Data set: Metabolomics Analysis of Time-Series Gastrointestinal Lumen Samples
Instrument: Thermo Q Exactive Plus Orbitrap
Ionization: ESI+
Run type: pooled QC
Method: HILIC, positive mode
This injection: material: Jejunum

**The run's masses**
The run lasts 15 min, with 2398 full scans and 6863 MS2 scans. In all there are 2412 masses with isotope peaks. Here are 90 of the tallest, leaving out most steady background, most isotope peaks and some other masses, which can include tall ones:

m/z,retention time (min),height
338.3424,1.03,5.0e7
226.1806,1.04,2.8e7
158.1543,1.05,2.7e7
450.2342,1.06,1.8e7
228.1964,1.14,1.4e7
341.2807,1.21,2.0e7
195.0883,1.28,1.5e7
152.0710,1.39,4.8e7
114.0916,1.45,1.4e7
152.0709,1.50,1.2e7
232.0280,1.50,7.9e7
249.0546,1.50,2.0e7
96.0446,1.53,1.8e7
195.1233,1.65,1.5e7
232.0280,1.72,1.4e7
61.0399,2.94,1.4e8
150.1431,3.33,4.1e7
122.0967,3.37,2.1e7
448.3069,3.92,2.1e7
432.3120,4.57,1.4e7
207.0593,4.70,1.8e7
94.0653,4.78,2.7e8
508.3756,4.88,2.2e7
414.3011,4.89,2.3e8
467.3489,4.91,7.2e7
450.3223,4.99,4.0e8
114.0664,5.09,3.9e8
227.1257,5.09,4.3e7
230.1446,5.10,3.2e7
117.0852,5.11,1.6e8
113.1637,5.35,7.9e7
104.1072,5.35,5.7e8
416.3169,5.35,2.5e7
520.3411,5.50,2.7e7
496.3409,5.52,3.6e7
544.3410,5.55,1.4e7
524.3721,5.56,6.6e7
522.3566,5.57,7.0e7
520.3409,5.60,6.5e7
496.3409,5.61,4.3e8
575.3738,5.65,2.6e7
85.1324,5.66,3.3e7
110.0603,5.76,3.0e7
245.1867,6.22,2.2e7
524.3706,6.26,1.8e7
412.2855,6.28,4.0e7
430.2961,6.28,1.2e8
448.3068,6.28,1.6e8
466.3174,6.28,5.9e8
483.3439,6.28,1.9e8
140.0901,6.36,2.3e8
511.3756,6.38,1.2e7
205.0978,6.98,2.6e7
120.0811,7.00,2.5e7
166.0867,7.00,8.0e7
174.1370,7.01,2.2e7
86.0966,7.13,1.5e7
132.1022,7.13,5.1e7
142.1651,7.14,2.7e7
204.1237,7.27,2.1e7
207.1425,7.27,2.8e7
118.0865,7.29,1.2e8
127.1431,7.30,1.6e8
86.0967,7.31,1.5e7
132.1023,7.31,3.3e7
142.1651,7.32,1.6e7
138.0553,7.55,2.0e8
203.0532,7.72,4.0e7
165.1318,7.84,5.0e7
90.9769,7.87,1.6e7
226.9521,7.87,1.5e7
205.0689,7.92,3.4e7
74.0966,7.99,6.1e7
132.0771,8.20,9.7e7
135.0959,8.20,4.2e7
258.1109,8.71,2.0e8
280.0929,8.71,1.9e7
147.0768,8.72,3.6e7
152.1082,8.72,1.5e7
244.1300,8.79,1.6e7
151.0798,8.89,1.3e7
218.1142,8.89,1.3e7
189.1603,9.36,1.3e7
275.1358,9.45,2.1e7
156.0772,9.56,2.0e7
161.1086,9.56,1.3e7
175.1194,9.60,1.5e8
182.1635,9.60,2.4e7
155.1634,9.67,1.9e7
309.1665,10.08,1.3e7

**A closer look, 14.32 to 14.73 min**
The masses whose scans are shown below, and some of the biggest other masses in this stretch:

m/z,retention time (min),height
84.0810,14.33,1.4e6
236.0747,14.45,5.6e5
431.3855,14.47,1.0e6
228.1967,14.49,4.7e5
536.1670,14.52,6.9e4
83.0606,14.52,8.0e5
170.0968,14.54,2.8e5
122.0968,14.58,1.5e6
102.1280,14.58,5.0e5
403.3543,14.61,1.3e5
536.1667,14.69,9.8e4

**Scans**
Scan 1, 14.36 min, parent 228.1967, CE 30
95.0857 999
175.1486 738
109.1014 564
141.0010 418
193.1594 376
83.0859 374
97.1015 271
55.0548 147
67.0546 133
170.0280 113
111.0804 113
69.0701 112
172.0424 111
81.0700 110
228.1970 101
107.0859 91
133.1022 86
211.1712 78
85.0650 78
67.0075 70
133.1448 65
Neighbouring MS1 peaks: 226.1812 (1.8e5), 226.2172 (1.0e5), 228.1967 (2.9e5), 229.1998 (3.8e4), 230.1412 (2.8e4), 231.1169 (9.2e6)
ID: Assigned ions: 193.1594 C13H21O+, 175.1486 C13H19+, 109.1014 C8H13+, 95.0857 C7H11+. The ion is C13H26NO2+. (p = 1.00)

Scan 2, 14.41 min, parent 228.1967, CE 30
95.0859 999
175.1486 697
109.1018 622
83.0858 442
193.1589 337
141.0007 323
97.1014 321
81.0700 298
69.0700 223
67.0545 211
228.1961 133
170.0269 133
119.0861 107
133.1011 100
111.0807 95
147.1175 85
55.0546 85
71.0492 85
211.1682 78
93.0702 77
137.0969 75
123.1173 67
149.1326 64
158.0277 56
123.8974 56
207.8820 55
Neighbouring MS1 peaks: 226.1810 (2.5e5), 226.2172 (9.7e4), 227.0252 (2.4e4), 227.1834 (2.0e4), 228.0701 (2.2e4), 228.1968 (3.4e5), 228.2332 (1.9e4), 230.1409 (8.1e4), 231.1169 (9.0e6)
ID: Peaks explained: 175.1486 C13H19+, 95.0859 C7H11+. The ion is C13H26NO2+. (p = 1.00) Class: Fatty Acyls.

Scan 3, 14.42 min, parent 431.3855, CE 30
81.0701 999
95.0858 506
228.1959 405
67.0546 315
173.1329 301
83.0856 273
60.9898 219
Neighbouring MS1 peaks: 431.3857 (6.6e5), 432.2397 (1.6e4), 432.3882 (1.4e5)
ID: Fragment formulas: 228.1959 C13H26NO2+, 173.1329 C13H17+, 95.0858 C7H11+, 83.0856 C6H11+, 81.0701 C6H9+, 67.0546 C5H7+. Precursor ion composition C24H51N2O4+; no structure assigned.

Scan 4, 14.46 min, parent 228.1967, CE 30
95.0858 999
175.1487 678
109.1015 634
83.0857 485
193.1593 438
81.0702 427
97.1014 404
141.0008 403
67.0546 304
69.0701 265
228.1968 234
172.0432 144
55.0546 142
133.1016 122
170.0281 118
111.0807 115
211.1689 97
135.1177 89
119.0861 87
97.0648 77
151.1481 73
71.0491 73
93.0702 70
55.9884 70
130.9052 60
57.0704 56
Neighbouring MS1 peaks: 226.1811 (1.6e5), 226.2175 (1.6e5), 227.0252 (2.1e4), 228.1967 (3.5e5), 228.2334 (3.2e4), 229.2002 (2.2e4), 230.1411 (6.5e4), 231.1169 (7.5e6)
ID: Assigned ions: 193.1593 C13H21O+, 175.1487 C13H19+, 109.1015 C8H13+, 95.0858 C7H11+, 83.0857 C6H11+, 81.0702 C6H9+. The ion is C13H26NO2+. (p = 1.00)

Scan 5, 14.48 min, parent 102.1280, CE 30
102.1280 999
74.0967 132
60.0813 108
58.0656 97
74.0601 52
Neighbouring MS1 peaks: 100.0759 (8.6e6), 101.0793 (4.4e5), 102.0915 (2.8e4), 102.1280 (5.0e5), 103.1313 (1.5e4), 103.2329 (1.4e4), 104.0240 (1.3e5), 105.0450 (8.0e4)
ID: Assigned product ions: 74.0967 C4H12N+, 60.0813 C3H10N+, 58.0656 C3H8N+. The ion is C6H16N+. (p = 1.00) Class: Organonitrogen compounds.

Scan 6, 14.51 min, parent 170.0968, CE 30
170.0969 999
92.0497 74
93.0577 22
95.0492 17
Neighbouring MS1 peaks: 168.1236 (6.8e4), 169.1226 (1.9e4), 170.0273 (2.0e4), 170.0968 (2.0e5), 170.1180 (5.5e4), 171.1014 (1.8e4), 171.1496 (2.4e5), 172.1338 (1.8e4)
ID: The ion is C12H12N+. (p = 1.00)

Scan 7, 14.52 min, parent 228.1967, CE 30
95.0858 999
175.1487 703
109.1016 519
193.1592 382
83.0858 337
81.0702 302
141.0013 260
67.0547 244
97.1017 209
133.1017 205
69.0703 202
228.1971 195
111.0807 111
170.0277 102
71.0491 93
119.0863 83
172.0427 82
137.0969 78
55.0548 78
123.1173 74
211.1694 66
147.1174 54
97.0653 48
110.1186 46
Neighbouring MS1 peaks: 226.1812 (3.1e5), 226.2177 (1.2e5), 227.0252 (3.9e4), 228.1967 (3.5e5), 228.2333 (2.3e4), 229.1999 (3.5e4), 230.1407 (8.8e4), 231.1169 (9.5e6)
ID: Fragment formulas: 175.1487 C13H19+, 109.1016 C8H13+, 95.0858 C7H11+. The ion is C13H26NO2+. (p = 1.00)

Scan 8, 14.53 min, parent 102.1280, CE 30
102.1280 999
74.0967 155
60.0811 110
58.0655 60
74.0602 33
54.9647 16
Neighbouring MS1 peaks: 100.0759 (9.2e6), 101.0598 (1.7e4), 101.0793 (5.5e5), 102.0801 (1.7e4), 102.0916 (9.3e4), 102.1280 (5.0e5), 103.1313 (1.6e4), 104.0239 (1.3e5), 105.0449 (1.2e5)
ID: The ion is C6H16N+. (p = 1.00)

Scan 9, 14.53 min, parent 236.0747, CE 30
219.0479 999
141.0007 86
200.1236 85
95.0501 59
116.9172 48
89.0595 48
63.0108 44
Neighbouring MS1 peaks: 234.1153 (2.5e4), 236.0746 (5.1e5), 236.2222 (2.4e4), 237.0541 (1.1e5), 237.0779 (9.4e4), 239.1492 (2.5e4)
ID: Peaks explained: 219.0479 C12H11O2S+, 141.0007 C6H5O2S+, 95.0501 C6H7O+. Best structure, with high confidence: Diphenylsulfone, O=S(=O)(c1ccccc1)c1ccccc1 (C12H10O2S, [M+NH4]+). (p = 0.94). Class: Benzene and substituted derivatives.
Ranked candidates for C12H10O2S [M+NH4]+:
- Diphenylsulfone, O=S(=O)(c1ccccc1)c1ccccc1 94%
- other 6%

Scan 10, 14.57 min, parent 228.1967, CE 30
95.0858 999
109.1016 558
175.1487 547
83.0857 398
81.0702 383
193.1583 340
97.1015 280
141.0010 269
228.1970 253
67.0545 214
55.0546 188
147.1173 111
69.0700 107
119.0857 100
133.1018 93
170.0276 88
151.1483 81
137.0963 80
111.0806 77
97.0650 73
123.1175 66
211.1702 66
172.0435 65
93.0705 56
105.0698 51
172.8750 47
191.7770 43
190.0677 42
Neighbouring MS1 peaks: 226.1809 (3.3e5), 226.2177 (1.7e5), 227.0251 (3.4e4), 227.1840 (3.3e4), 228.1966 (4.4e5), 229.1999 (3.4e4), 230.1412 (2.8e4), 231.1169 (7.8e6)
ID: Peaks explained: 193.1583 C13H21O+, 175.1487 C13H19+, 109.1016 C8H13+, 95.0858 C7H11+, 83.0857 C6H11+, 81.0702 C6H9+. The ion is C13H26NO2+. (p = 1.00) Class: Fatty Acyls.

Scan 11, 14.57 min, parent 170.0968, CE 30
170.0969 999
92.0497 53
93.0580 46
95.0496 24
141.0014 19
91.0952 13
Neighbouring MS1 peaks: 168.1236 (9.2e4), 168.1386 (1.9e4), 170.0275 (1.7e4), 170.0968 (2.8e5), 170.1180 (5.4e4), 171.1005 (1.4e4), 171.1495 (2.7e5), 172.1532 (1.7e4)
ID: The ion is C12H12N+. (p = 1.00) Class: Benzene and substituted derivatives.

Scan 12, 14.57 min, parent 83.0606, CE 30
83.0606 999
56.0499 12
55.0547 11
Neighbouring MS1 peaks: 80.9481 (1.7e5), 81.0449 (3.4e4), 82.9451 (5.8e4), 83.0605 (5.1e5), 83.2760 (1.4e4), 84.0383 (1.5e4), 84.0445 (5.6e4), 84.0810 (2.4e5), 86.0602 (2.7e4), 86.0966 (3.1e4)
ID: Ion C4H7N2+, likely [M+H]+ of C4H6N2; structure open. (p = 0.93).
Ranked candidates for C4H6N2 [M+H]+:
- Fomepizole, Cc1cn[nH]c1 35%
- 4-methylimidazole, Cc1cnc[nH]1 5%
- N-methylpyrazole, Cn1cccn1 4%
- 5-methyl-1H-pyrazole, Cc1ccn[nH]1 3%
- 1-Methylimidazole, Cn1ccnc1 3%
- other 50%

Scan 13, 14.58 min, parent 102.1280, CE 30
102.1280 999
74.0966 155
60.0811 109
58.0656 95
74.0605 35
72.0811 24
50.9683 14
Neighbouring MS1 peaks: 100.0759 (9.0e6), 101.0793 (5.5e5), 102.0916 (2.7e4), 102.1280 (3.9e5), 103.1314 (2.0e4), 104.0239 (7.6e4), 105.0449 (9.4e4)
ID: The ion is C6H16N+. (p = 1.00) Class: Organonitrogen compounds.

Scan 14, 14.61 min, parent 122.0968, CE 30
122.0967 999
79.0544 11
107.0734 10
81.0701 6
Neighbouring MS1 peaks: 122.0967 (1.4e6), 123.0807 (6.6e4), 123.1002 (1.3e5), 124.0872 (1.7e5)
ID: Fragment formulas: 81.0701 C6H9+, 79.0544 C6H7+. The ion is C8H12N+. (p = 1.00)

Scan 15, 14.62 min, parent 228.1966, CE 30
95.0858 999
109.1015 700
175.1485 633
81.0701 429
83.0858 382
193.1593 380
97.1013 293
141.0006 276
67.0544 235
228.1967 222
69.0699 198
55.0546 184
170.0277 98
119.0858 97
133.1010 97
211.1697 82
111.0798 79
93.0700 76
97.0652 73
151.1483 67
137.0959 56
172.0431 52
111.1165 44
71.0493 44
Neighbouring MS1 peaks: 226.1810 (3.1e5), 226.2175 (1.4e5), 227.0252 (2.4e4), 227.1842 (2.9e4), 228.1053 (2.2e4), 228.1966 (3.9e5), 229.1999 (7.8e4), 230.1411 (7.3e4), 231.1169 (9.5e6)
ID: Assigned ions: 193.1593 C13H21O+, 175.1485 C13H19+, 109.1015 C8H13+, 95.0858 C7H11+, 83.0858 C6H11+, 81.0701 C6H9+. The ion is C13H26NO2+. (p = 1.00)

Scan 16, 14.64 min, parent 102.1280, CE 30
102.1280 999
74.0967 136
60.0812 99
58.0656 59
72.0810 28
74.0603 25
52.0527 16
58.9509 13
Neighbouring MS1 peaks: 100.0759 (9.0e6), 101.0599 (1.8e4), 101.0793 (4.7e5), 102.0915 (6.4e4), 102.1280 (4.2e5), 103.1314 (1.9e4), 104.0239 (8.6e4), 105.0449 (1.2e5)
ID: Peaks explained: 74.0967 C4H12N+, 72.0810 C4H10N+, 60.0812 C3H10N+, 58.0656 C3H8N+. The ion is C6H16N+. (p = 1.00)

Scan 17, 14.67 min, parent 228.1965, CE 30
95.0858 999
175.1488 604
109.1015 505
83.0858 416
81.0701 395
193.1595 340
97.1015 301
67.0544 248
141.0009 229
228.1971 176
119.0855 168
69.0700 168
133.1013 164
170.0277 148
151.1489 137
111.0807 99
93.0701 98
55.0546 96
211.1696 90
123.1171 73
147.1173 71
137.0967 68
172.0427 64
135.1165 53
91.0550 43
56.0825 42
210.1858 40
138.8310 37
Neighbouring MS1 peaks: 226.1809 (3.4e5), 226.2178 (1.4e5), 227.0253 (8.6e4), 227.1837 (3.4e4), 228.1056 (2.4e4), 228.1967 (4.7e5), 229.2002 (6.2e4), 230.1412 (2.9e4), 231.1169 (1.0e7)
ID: Assigned ions: 175.1488 C13H19+, 109.1015 C8H13+, 95.0858 C7H11+. The ion is C13H26NO2+. (p = 1.00) Class: Fatty Acyls.

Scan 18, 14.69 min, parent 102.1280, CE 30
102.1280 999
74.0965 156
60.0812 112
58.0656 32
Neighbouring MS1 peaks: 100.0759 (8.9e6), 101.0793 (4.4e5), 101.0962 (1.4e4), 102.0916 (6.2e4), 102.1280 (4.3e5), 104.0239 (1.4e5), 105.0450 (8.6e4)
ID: Assigned product ions: 74.0965 C4H12N+, 60.0812 C3H10N+, 58.0656 C3H8N+. The ion is C6H16N+. (p = 1.00) Class: Organonitrogen compounds.

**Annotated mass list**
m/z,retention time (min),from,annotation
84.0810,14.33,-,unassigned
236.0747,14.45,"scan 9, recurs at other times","Diphenylsulfone, C12H10O2S [M+NH4]+, usually a lab contaminant (perhaps background, or a peak's tail)"
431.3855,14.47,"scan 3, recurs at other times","C24H51N2O4+ (perhaps background, or a peak's tail)"
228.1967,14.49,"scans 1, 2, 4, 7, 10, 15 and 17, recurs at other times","C13H26NO2+ (perhaps background, or a peak's tail)"
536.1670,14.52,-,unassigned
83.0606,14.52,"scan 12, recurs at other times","probably C4H6N2 [M+H]+ (perhaps background, or a peak's tail)"
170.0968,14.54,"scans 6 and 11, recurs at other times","C12H12N+ (perhaps background, or a peak's tail)"
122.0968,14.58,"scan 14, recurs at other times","C8H12N+ (perhaps background, or a peak's tail)"
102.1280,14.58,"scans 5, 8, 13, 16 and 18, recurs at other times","C6H16N+ (perhaps background, or a peak's tail)"
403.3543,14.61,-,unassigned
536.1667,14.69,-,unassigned